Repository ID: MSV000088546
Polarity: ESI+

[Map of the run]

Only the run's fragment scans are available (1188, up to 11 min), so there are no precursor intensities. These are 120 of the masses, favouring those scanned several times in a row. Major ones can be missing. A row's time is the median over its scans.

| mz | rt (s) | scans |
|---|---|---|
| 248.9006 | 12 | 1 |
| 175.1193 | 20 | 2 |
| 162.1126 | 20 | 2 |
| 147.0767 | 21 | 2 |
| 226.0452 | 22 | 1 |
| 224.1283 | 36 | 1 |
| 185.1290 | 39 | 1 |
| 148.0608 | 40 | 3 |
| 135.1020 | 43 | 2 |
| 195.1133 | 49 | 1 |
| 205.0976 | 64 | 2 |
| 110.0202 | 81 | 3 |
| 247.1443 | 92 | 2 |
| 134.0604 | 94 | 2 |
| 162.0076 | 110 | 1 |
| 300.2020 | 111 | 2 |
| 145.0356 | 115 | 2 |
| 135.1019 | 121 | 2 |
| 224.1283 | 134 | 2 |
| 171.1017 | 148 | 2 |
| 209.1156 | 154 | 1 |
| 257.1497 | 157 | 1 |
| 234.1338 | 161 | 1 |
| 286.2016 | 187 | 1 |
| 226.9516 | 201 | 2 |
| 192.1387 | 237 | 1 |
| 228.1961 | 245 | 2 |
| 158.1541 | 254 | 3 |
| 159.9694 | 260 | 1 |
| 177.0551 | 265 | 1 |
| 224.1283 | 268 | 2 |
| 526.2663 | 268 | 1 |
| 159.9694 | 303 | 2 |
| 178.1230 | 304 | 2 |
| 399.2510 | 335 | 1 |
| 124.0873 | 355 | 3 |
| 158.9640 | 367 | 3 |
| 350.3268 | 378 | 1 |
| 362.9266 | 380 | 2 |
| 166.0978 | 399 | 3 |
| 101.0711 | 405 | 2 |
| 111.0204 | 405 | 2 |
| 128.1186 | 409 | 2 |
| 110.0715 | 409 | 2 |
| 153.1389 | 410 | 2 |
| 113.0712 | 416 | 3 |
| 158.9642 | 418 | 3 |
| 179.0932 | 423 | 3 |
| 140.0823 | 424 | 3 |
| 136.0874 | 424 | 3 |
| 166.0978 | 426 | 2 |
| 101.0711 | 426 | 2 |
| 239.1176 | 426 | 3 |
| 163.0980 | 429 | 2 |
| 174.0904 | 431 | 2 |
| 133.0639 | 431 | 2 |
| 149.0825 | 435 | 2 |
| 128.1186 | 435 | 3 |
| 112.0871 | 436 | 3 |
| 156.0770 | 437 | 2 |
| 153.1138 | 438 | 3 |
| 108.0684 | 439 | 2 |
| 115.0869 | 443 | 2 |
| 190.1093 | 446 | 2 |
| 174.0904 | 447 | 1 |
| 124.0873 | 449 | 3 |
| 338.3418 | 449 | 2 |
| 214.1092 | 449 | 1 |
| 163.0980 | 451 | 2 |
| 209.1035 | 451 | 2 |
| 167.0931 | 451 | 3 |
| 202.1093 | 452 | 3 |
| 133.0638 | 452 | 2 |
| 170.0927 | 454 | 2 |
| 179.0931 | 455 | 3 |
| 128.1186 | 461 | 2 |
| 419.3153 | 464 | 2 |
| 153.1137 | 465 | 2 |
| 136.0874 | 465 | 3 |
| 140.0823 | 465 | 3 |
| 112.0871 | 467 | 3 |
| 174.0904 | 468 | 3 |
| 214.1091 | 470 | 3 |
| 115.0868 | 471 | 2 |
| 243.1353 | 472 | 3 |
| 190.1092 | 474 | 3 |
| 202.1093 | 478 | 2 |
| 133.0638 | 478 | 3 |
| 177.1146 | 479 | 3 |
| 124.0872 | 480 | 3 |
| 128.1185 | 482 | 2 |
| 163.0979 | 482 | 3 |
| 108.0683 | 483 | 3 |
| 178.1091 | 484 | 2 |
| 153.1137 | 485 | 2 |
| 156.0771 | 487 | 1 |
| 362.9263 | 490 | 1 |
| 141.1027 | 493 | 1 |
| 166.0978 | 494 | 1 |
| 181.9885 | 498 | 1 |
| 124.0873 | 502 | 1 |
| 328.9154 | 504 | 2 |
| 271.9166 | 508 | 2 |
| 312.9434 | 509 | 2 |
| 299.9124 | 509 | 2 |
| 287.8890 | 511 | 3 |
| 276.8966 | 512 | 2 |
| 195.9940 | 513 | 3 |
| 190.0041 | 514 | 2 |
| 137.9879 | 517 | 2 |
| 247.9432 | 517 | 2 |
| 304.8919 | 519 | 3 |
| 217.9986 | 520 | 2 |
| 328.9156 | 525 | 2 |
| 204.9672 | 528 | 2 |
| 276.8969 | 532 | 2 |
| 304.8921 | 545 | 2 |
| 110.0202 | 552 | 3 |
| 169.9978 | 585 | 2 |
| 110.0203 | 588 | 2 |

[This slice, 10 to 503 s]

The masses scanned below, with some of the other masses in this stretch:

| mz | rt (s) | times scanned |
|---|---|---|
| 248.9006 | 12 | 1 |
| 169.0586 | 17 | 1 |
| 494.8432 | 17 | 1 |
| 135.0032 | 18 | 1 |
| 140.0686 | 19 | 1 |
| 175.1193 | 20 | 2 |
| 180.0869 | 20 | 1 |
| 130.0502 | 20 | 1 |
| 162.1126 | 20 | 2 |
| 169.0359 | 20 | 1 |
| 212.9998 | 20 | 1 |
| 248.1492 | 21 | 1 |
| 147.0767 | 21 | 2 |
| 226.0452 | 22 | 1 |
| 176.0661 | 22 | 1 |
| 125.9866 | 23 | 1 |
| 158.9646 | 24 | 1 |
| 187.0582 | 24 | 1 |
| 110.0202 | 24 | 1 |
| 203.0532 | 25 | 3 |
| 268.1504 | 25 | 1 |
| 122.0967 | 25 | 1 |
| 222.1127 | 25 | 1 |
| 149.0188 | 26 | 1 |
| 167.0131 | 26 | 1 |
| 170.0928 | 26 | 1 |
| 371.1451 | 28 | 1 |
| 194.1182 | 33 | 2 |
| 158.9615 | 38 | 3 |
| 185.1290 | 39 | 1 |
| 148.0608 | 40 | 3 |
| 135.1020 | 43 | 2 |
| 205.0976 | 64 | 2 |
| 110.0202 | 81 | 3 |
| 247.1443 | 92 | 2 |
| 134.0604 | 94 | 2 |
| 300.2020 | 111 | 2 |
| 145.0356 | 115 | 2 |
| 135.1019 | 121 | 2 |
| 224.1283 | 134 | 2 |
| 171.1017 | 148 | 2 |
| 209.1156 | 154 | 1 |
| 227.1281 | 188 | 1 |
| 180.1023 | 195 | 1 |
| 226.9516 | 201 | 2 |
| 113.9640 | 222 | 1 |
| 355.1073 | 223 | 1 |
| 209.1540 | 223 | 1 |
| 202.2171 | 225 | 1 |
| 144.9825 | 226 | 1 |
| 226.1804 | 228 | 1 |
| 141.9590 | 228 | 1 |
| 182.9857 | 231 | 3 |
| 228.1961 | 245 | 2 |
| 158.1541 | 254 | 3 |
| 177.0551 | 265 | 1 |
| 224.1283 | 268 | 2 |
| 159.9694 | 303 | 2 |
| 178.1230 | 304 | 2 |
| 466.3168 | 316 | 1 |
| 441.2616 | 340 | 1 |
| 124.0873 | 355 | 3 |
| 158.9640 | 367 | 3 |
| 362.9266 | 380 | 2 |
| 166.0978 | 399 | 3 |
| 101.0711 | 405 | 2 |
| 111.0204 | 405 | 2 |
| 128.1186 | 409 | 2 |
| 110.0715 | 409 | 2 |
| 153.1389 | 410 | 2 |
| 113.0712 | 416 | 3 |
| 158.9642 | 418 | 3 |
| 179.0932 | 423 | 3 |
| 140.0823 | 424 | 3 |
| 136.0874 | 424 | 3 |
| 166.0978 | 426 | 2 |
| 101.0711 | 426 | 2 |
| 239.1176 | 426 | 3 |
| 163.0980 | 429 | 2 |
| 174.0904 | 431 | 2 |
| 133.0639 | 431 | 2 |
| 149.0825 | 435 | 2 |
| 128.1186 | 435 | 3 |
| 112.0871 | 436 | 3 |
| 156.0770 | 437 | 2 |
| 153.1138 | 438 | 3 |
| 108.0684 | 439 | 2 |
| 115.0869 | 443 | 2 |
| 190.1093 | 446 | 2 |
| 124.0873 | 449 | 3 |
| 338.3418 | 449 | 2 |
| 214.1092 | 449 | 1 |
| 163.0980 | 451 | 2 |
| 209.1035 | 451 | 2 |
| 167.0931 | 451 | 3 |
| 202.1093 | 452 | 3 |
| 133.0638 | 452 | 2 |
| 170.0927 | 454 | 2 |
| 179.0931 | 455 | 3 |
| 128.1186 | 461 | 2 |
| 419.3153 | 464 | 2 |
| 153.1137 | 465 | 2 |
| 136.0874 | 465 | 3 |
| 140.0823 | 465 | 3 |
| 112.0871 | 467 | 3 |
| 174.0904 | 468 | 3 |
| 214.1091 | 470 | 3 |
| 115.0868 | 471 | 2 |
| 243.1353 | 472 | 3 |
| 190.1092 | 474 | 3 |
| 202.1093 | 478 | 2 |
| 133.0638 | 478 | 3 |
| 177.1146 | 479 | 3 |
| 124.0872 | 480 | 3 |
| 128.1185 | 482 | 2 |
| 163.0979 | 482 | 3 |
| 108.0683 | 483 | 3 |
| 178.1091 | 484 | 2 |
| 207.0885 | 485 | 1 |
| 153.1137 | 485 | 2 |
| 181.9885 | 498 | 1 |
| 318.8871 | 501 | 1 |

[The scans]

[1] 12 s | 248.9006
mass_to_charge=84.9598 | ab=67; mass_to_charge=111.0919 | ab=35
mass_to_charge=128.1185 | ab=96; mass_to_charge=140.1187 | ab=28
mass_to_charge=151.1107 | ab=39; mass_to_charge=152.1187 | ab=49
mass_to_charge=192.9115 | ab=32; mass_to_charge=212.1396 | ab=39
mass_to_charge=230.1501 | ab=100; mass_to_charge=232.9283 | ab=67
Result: Likely inorganic or metal-containing ion. A better scan would help confirm this. Estimated probability 0.78.

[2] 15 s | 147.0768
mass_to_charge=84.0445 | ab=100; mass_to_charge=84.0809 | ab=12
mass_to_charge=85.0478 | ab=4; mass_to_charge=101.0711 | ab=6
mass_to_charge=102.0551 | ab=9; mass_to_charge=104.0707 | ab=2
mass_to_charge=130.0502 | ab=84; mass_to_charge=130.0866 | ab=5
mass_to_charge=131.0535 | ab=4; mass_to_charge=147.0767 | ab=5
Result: C5H10N2O3, seen as [M+H]+. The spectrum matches Glutamine, NC(=O)CCC(N)C(=O)O (MSI level 2). Compound class: Organic acids and derivatives > Carboxylic acids and derivatives.
Assigned peaks:
- 84.0445: C4H6NO+ (loss of CH5NO2)
- 101.0711: C4H9N2O+ (loss of CH2O2)
- 102.0551: C4H8NO2+ (loss of CH3NO)
- 130.0502: C5H8NO3+ (loss of NH3)
- 147.0767: C5H11N2O3+ precursor

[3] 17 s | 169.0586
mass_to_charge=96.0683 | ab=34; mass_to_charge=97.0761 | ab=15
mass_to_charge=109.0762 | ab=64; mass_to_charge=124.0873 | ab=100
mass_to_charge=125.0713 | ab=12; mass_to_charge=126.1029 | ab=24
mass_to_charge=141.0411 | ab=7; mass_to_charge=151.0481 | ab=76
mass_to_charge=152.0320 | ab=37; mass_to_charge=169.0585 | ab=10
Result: Comes out with scan 2, and the two masses fit one molecule, C5H10N2O3, as [M+H]+ there and [M+Na]+ here. The ion is then C5H10N2NaO3+.

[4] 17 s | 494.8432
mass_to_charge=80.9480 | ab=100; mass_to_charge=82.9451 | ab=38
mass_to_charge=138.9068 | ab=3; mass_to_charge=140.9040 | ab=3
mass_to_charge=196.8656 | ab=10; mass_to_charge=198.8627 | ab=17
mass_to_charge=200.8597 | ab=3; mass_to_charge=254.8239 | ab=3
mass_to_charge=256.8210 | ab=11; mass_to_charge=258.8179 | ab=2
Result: Likely inorganic or metal-containing ion. Estimated probability 0.80.

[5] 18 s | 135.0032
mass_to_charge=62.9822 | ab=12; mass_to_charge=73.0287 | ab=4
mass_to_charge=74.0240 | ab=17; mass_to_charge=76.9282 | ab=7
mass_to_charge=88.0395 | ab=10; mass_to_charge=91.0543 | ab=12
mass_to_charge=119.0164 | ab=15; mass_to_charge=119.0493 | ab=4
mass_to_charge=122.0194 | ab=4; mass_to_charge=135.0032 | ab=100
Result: Unassigned.

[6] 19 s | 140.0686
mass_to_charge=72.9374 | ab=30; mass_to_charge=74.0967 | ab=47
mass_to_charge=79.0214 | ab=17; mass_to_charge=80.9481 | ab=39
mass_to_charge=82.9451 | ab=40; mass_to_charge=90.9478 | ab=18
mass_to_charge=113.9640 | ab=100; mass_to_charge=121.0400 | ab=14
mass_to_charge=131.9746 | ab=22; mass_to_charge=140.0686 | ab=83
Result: Likely inorganic or metal-containing ion. A better scan would help confirm this. Estimated probability 0.78.

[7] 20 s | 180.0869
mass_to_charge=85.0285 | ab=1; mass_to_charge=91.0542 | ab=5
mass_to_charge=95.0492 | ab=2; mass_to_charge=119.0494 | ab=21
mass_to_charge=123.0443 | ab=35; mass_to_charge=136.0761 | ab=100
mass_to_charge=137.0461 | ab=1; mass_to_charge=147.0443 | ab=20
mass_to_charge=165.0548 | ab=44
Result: Tentative composition C6H14NO5+. A better scan would help confirm this. Much of the strong signal is not assigned to this ion.

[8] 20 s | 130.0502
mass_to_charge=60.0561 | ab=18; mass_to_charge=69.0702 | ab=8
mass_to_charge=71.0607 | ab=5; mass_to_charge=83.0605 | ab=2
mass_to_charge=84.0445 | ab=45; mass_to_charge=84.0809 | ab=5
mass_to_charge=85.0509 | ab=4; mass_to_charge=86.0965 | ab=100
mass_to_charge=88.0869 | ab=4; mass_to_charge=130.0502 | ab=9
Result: Elutes with scan 2, and the two masses fit one molecule, C5H10N2O3, as [M+H]+ there and [M+H-NH3]+ here. That would make the ion C5H8NO3+.

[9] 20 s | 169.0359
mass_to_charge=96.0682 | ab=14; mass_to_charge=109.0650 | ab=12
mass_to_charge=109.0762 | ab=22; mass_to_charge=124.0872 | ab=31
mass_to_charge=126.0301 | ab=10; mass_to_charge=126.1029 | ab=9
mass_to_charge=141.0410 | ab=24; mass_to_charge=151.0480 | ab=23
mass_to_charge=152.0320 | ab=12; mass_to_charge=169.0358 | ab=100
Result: The ion is C5H5N4O3+.

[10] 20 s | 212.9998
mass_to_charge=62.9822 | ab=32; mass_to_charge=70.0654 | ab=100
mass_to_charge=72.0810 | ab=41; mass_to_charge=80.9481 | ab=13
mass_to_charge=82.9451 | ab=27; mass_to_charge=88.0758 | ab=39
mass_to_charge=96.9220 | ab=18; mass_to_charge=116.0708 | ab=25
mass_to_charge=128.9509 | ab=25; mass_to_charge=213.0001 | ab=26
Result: Likely inorganic or metal-containing ion. A better scan would help confirm this. Estimated probability 0.78.

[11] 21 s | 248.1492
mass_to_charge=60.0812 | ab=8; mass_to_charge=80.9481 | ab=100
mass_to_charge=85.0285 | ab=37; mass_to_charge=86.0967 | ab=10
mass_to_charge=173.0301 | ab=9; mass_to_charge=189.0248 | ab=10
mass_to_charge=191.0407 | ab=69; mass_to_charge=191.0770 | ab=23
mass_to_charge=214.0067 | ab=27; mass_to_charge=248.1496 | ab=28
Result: Tentative composition C11H22NO5+. This ion alone may not settle the call. Much of the strong signal is not assigned to this ion.

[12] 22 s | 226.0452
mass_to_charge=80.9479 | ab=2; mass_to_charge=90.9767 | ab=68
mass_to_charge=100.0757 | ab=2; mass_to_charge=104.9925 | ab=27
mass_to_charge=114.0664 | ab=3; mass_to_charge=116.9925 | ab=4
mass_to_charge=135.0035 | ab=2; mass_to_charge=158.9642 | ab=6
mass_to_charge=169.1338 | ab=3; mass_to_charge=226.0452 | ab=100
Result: Likely inorganic or metal-containing ion. Estimated probability 0.80.

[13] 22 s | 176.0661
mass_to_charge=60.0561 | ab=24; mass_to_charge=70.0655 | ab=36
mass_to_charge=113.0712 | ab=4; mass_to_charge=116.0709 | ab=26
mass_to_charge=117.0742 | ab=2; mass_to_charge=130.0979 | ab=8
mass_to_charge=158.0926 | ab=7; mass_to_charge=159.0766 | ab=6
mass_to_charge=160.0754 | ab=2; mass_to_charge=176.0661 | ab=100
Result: Likely formula C5H9N3O4 ([M+H]+, ion C5H10N3O4+). A better scan would help confirm this. Estimated probability 0.70.
Ranked candidates for C5H9N3O4 [M+H]+:
- Guanidinosuccinate, N=C(N)NC(CC(=O)O)C(=O)O 0.43
- none of these 0.57
Assigned peaks:
- 70.0655: C4H8N+
- 176.0661: C5H10N3O4+ precursor

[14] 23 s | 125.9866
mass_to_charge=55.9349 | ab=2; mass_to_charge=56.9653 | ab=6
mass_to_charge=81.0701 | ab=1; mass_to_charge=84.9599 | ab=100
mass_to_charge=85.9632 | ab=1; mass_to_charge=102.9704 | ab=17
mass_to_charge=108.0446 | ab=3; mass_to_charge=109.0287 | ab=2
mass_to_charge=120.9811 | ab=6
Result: Probably not a sample metabolite as such: calcium adduct ion, CaC3H4NO2+. Estimated probability 0.65.

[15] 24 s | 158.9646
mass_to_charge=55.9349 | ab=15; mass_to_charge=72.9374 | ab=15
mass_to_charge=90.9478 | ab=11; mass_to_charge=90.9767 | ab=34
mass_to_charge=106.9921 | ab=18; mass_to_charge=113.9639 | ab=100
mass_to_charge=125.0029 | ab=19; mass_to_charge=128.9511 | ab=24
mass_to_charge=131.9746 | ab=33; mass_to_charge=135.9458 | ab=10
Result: Likely salt cluster ion. Estimated probability 0.80.

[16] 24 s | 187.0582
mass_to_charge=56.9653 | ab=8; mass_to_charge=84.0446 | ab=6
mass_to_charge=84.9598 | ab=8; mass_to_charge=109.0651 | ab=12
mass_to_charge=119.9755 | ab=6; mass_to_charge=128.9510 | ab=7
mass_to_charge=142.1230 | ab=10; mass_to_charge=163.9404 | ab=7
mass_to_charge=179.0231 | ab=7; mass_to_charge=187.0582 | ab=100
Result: Tentative composition C6H12NaO5+. This spectrum alone may not be enough to confirm it.

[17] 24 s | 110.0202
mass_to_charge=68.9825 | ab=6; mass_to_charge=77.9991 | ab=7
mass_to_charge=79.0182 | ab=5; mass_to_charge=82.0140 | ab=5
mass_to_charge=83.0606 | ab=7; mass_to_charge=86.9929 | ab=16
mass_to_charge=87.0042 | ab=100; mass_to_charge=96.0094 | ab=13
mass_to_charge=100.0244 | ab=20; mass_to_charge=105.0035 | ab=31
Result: Likely inorganic or metal-containing ion. Estimated probability 0.65.

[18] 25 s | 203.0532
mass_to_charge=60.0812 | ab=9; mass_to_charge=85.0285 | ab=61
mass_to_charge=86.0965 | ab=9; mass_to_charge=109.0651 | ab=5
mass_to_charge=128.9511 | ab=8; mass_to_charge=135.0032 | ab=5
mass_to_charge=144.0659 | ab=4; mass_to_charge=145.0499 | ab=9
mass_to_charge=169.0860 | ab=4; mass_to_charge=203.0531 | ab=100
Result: Low-mass fragments fit 85.0285 C4H5O2+. Often a marker: 85.0285 (the acylcarnitine marker); isomers are possible.

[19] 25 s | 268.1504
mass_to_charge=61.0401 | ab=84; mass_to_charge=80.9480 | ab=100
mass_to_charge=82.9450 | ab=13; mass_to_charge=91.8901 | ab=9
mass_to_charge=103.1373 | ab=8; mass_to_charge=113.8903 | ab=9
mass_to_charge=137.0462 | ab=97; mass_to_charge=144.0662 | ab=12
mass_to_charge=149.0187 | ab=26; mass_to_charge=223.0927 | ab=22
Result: Neutral losses: C2H7N to 223.0927. Low-mass fragments fit 137.0462 C5H5N4O+.

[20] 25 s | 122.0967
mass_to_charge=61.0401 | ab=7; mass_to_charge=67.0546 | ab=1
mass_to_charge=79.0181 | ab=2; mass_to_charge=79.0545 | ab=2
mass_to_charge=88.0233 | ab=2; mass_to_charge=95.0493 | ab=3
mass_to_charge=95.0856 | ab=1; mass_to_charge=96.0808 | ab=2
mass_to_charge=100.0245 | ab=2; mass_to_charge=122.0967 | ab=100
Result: Tentative composition C8H12N+. A better scan would help confirm this.

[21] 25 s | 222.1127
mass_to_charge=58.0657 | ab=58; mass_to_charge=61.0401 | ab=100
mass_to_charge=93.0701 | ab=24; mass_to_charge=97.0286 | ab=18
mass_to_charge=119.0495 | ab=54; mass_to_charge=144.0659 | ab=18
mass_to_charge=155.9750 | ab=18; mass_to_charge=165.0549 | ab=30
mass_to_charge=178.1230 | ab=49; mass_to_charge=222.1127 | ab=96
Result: The ion is C12H16NO3+. Estimated probability 1.00.
Assigned peaks:
- 58.0657: C3H8N+
- 93.0701: C7H9+
- 97.0286: C5H5O2+
- 119.0495: C8H7O+
- 144.0659: C6H10NO3+ (loss of C6H6)
- 165.0549: C9H9O3+ (loss of C3H7N)
- 178.1230: C11H16NO+ (loss of CO2)
- 222.1127: C12H16NO3+ precursor

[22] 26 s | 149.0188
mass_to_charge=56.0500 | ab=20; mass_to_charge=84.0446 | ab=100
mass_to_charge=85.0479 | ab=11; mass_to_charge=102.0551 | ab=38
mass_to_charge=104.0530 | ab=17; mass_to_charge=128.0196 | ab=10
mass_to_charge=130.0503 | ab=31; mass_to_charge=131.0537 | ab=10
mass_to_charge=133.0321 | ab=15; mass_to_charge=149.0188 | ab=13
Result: Not annotated.

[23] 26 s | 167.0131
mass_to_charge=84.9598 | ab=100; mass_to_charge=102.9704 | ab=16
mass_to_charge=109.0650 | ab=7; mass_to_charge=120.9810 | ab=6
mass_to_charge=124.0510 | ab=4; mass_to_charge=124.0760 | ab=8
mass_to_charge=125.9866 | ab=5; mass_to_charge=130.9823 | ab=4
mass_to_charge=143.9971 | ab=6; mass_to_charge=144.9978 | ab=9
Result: Likely inorganic or metal-containing ion. Estimated probability 0.80.

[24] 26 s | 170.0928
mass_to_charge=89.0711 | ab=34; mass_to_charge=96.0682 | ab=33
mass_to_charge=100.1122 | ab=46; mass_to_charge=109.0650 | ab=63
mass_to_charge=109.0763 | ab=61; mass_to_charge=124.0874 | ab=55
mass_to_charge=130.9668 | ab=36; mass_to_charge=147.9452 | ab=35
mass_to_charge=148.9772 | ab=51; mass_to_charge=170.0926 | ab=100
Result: Likely formula C7H11N3O2 ([M+H]+, ion C7H12N3O2+).

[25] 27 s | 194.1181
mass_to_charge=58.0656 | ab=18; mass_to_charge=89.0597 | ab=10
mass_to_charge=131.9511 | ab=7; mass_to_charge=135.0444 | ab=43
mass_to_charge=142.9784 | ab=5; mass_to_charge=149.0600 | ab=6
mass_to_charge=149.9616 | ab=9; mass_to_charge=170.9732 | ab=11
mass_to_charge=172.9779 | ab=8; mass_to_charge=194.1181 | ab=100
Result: Tentative composition C11H16NO2+. Estimated probability 0.66.
Ranked candidates for C11H16NO2 [M]+:
- (3-carboxyphenyl)methyl-trimethylazanium, C[N+](C)(C)Cc1cccc(C(=O)O)c1 0.47
- (4-carboxyphenyl)methyl-trimethylazanium, C[N+](C)(C)Cc1ccc(C(=O)O)cc1 0.05
- none of these 0.48
Assigned peaks:
- 58.0656: C3H8N+
- 135.0444: C8H7O2+ (loss of C3H9N)
- 149.0600: C9H9O2+ (loss of C2H7N)
- 194.1181: C11H16NO2+ precursor

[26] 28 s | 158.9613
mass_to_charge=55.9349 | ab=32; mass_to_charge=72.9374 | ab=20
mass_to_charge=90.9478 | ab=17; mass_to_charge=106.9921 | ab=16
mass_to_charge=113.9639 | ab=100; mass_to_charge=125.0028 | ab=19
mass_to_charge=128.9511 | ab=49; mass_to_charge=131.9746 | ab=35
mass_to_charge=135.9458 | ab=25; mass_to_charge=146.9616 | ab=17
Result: Likely salt cluster ion. Estimated probability 0.80.

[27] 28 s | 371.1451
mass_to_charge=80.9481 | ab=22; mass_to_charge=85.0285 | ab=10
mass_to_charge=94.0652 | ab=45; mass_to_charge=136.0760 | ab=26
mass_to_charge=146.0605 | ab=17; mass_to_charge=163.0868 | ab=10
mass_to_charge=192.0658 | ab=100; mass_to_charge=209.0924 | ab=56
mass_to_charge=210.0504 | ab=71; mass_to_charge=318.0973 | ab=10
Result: [M+H]+ of C16H22N2O8; best candidate, uncertain: NC(CC(=O)c1ccccc1NC1OC(CO)C(O)C(O)C1O)C(=O)O. Estimated probability 0.60. Class: Organooxygen compounds.
Ranked candidates for C16H22N2O8 [M+H]+:
- NC(CC(=O)c1ccccc1NC1OC(CO)C(O)C(O)C1O)C(=O)O 0.60
- none of these 0.40
Assigned peaks:
- 85.0285: C4H5O2+
- 94.0652: C6H8N+
- 136.0760: C8H10NO+
- 146.0605: C9H8NO+
- 163.0868: C9H11N2O+
- 192.0658: C10H10NO3+
- 209.0924: C10H13N2O3+
- 318.0973: C16H16NO6+ (loss of 2 H2O + NH3)

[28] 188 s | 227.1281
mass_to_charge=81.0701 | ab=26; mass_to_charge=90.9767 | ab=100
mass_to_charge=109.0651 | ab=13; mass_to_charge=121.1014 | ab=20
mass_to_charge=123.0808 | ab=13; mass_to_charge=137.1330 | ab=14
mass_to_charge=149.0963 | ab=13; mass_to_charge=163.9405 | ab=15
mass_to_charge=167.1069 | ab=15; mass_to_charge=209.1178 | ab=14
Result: The ion is C12H19O4+. Estimated probability 0.98.
Assigned peaks:
- 81.0701: C6H9+
- 109.0651: C7H9O+
- 121.1014: C9H13+
- 123.0808: C8H11O+
- 137.1330: C10H17+ (loss of C2H2O4)
- 149.0963: C10H13O+ (loss of C2H6O3)
- 167.1069: C10H15O2+ (loss of C2H4O2)
- 209.1178: C12H17O3+ (loss of H2O)

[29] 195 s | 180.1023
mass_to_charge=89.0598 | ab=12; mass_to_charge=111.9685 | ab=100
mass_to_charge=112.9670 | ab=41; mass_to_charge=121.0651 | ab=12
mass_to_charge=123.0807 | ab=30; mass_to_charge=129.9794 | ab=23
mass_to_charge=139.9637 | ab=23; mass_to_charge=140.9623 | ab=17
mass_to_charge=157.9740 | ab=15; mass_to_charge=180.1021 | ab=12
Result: Tentative composition C10H14NO2+. Much of the strong signal is not assigned to this ion.

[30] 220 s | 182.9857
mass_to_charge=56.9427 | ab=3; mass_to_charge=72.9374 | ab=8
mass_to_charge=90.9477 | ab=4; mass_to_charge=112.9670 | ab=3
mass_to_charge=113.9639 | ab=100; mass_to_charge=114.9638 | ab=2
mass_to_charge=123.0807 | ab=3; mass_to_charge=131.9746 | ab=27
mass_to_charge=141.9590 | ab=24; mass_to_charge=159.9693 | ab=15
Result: Likely inorganic or metal-containing ion. Estimated probability 0.80.

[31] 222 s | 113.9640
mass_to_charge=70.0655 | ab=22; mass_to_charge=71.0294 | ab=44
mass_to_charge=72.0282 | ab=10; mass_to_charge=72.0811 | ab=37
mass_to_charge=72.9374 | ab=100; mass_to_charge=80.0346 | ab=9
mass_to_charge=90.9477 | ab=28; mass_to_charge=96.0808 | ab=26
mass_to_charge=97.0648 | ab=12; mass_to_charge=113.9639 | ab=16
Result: Probably not a sample metabolite as such: iron adduct ion, FeC2H4NO+. A better scan would help confirm this. Estimated probability 0.95.

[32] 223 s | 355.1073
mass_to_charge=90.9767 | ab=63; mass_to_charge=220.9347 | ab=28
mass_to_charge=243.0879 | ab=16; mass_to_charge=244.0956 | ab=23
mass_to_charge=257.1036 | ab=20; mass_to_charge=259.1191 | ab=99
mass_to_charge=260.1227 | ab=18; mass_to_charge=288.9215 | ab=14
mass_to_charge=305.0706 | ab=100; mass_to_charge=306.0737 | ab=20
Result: Likely formula C14H18N4O5S ([M+H]+, ion C14H19N4O5S+). A better scan would help confirm this. Estimated probability 0.90.
Assigned peaks:
- 243.0879: C12H11N4O2+
- 244.0956: C12H12N4O2+•
- 257.1036: C13H13N4O2+
- 259.1191: C13H15N4O2+ (loss of CH4O3S)
- 305.0706: C13H13N4O3S+

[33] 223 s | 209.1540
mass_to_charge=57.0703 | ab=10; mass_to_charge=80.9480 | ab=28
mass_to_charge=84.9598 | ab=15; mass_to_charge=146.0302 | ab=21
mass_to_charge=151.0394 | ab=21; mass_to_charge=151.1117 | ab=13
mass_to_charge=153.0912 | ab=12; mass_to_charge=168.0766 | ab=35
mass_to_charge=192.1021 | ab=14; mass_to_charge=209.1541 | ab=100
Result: Neutral losses: C4H8 to 153.0912. Low-mass fragments fit 151.1117 C10H15O+, 57.0703 C4H9+.

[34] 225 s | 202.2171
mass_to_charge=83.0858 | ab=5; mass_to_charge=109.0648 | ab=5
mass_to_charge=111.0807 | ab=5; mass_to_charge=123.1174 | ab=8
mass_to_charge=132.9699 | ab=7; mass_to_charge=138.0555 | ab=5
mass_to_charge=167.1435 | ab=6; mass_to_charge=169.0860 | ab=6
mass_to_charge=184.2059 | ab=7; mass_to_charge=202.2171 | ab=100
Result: The ion is C12H28NO+. A better scan would help confirm this.

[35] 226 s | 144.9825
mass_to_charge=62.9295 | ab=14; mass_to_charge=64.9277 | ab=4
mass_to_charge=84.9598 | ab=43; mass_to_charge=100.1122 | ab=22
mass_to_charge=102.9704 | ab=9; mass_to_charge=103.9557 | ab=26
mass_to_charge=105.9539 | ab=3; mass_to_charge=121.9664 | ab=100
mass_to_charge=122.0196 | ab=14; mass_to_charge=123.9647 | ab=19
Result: Likely inorganic or metal-containing ion. Estimated probability 0.80.

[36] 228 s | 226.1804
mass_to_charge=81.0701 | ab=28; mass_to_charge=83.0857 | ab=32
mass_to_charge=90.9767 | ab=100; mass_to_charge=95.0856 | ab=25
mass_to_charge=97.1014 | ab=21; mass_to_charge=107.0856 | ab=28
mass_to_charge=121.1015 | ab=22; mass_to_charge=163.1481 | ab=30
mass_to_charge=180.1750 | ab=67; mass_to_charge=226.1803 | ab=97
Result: Tentative composition C13H24NO2+. Estimated probability 0.88.
Assigned peaks:
- 81.0701: C6H9+
- 83.0857: C6H11+
- 95.0856: C7H11+
- 97.1014: C7H13+
- 107.0856: C8H11+
- 121.1015: C9H13+
- 163.1481: C12H19+ (loss of CH5NO2)
- 180.1750: C12H22N+ (loss of CH2O2)
- 226.1803: C13H24NO2+ precursor

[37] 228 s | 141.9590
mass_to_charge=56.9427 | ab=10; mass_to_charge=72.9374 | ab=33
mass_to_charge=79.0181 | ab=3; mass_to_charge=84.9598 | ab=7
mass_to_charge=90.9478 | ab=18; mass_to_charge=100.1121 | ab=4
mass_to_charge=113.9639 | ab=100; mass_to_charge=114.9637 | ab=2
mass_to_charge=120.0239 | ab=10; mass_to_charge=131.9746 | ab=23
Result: Likely inorganic or metal-containing ion. Estimated probability 0.80.

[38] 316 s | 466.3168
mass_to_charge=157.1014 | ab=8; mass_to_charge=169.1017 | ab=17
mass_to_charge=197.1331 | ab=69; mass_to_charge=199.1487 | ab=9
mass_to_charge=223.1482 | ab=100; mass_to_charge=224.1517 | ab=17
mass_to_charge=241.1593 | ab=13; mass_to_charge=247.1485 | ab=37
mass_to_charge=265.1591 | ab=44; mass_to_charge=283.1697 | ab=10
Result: Likely formula C26H40O6 ([M+NH4]+, ion C26H44NO6+). Estimated probability 0.86. Class: Lactones.
Ranked candidates for C26H40O6 [M+NH4]+:
- CCC(C)(C)C(=O)OC1CC(C)=CC2=CC(OC)C(C)C(CCC3CC(O)CC(=O)O3)C21 0.07
- CCC(C)(C)C(=O)OC1CC(C)(OC)C=C2C=CC(C)C(CCC3CC(O)CC(=O)O3)C21 0.06
- none of these 0.87
Assigned peaks:
- 157.1014: C12H13+
- 169.1017: C13H13+
- 197.1331: C15H17+
- 199.1487: C15H19+
- 223.1482: C17H19+
- 241.1593: C17H21O+
- 247.1485: C19H19+

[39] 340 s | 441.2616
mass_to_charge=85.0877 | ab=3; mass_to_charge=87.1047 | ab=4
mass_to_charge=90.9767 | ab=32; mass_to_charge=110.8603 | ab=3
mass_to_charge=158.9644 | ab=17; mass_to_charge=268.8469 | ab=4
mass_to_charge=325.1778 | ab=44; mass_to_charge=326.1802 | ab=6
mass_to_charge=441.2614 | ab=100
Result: [M+Na]+ of C25H38O5; best candidate, uncertain: Simvastatin, CCC(C)(C)C(=O)OC1CC(C)C=C2C=CC(C)C(CCC3CC(O)CC(=O)O3)C21.

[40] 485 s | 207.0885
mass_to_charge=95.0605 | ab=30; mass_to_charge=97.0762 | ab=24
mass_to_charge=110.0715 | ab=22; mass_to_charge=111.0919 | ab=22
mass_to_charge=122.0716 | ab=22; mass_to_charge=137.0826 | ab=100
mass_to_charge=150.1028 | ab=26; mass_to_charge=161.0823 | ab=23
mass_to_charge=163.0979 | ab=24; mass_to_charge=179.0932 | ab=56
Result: Tentative composition C9H11N4O2+. This spectrum alone may not be enough to confirm it. Estimated probability 0.57.
Assigned peaks:
- 95.0605: C5H7N2+
- 97.0762: C5H9N2+
- 110.0715: C5H8N3+ (loss of C4H3NO2)
- 111.0919: C6H11N2+ (loss of C3N2O2)
- 122.0716: C6H8N3+ (loss of C3H3NO2)
- 137.0826: C6H9N4+ (loss of C3H2O2)
- 161.0823: C8H9N4+ (loss of CH2O2)
- 163.0979: C8H11N4+ (loss of CO2)
- 179.0932: C8H11N4O+ (loss of CO)

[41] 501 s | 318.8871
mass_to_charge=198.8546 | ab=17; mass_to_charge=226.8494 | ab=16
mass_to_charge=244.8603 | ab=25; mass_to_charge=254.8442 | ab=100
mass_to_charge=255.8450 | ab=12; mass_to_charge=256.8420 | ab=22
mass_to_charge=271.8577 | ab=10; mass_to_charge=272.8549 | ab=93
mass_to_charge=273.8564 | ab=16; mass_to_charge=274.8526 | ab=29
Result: Likely inorganic or metal-containing ion. Estimated probability 0.80.

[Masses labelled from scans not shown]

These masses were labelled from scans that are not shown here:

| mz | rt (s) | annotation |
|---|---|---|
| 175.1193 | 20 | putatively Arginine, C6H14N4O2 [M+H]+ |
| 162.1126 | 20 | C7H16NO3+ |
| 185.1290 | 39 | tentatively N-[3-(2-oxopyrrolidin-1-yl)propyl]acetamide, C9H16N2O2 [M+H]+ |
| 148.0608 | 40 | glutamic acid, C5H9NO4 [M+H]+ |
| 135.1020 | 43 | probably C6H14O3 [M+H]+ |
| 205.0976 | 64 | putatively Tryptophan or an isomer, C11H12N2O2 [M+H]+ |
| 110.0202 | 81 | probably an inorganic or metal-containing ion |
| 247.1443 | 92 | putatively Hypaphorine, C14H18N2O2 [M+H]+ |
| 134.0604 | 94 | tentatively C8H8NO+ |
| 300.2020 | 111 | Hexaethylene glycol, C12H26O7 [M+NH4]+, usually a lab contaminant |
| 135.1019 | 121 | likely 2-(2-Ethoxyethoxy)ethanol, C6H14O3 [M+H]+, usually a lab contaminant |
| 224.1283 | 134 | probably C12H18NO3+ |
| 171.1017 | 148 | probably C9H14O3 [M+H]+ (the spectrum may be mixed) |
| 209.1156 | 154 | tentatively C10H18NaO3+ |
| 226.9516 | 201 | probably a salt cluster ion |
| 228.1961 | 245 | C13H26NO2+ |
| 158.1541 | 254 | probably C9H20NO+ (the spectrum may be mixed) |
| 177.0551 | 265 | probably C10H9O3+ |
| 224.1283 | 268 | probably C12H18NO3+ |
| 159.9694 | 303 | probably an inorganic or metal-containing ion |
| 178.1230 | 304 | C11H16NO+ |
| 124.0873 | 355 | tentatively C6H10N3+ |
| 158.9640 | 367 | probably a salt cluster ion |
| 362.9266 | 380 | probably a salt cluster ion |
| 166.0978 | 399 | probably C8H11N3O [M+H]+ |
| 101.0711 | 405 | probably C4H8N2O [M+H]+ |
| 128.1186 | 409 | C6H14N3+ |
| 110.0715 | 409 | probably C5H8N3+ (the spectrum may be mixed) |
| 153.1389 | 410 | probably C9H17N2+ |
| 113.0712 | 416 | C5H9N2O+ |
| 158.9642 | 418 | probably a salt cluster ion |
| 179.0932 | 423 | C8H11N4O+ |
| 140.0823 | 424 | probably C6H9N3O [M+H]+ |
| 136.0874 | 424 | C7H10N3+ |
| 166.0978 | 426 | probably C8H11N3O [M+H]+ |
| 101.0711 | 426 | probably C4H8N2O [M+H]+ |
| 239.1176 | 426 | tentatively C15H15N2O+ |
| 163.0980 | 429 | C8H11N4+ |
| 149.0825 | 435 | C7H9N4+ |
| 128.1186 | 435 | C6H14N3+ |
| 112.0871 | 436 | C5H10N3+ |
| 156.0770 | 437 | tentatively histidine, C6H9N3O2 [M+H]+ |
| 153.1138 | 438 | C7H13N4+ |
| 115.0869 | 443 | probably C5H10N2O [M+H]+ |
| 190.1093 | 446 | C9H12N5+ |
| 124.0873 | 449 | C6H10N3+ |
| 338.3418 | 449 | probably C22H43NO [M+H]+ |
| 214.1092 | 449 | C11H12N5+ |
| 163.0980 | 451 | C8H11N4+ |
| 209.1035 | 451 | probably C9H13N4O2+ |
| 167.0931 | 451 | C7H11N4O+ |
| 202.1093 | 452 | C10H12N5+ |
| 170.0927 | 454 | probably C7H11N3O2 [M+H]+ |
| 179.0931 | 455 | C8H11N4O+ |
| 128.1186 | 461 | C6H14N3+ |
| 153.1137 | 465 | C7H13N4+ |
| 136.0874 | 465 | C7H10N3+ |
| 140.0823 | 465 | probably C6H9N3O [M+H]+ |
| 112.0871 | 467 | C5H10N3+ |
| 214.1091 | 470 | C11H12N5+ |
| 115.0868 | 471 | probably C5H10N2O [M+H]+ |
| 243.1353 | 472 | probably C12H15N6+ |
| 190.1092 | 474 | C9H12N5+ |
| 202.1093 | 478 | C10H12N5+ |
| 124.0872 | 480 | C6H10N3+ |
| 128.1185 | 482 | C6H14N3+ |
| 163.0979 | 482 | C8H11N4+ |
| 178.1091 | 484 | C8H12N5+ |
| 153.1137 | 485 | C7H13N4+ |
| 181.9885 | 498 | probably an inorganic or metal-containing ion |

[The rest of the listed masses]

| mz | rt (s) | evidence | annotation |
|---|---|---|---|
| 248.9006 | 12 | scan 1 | probably an inorganic or metal-containing ion |
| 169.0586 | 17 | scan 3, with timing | probably [M+Na]+ of the molecule that gives 147.0767 (putatively Glutamine) |
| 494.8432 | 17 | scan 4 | probably an inorganic or metal-containing ion |
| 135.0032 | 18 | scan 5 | no label |
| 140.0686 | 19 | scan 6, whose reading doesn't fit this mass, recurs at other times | no label (perhaps background, or a peak's tail) |
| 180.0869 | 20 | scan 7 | tentatively C6H14NO5+ (the spectrum may be mixed) |
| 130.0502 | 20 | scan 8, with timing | probably [M+H-NH3]+ of the molecule that gives 147.0767 (putatively Glutamine) |
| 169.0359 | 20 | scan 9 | probably C5H5N4O3+ |
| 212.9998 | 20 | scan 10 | probably an inorganic or metal-containing ion |
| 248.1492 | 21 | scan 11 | tentatively C11H22NO5+ (the spectrum may be mixed) |
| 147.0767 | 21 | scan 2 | putatively Glutamine, C5H10N2O3 [M+H]+ |
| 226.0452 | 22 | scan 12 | probably an inorganic or metal-containing ion |
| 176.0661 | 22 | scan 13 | probably C5H9N3O4 [M+H]+ |
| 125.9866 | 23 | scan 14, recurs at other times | probably a calcium adduct ion (perhaps background, or a peak's tail) |
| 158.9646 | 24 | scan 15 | probably a salt cluster ion |
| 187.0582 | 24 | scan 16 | tentatively C6H12NaO5+ |
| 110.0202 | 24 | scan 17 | probably an inorganic or metal-containing ion |
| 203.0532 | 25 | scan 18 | no label |
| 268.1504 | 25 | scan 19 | no label |
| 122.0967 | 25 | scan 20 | tentatively C8H12N+ |
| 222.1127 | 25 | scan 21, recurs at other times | C12H16NO3+ (perhaps background, or a peak's tail) |
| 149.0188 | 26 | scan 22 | no label |
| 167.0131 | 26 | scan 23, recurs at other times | probably an inorganic or metal-containing ion (perhaps background, or a peak's tail) |
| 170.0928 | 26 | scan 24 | probably C7H11N3O2 [M+H]+ |
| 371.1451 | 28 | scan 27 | tentatively NC(CC(=O)c1ccccc1NC1OC(CO)C(O)C(O)C1O)C(=O)O, C16H22N2O8 [M+H]+ |
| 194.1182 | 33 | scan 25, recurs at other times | tentatively C11H16NO2+ (perhaps background, or a peak's tail) |
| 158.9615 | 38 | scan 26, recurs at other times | probably a salt cluster ion (perhaps background, or a peak's tail) |
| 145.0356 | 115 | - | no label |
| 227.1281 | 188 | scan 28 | C12H19O4+ |
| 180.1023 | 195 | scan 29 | tentatively C10H14NO2+ (the spectrum may be mixed) |
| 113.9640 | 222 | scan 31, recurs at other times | probably an iron adduct ion (perhaps background, or a peak's tail) |
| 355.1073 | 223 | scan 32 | probably C14H18N4O5S [M+H]+ |
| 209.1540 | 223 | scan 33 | no label |
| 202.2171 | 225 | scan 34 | probably C12H28NO+ |
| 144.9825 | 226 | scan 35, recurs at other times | probably an inorganic or metal-containing ion (perhaps background, or a peak's tail) |
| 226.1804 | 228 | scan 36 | tentatively C13H24NO2+ |
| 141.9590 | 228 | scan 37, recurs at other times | probably an inorganic or metal-containing ion (perhaps background, or a peak's tail) |
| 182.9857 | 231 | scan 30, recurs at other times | probably an inorganic or metal-containing ion (perhaps background, or a peak's tail) |
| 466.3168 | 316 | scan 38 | probably C26H40O6 [M+NH4]+ |
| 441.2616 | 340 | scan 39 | tentatively Simvastatin, C25H38O5 [M+Na]+ |
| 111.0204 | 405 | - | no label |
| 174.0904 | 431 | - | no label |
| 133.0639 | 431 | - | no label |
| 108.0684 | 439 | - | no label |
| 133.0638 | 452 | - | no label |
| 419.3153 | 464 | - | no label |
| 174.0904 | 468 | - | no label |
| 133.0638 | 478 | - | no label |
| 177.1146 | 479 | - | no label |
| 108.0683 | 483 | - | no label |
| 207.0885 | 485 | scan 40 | tentatively C9H11N4O2+ |
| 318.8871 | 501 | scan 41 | probably an inorganic or metal-containing ion |

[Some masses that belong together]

- At 21 s, 3 masses probably come from one molecule, putatively Glutamine (C5H10N2O3): 147.0767 [M+H]+, 169.0586 [M+Na]+ and 130.0502 [M+H-NH3]+.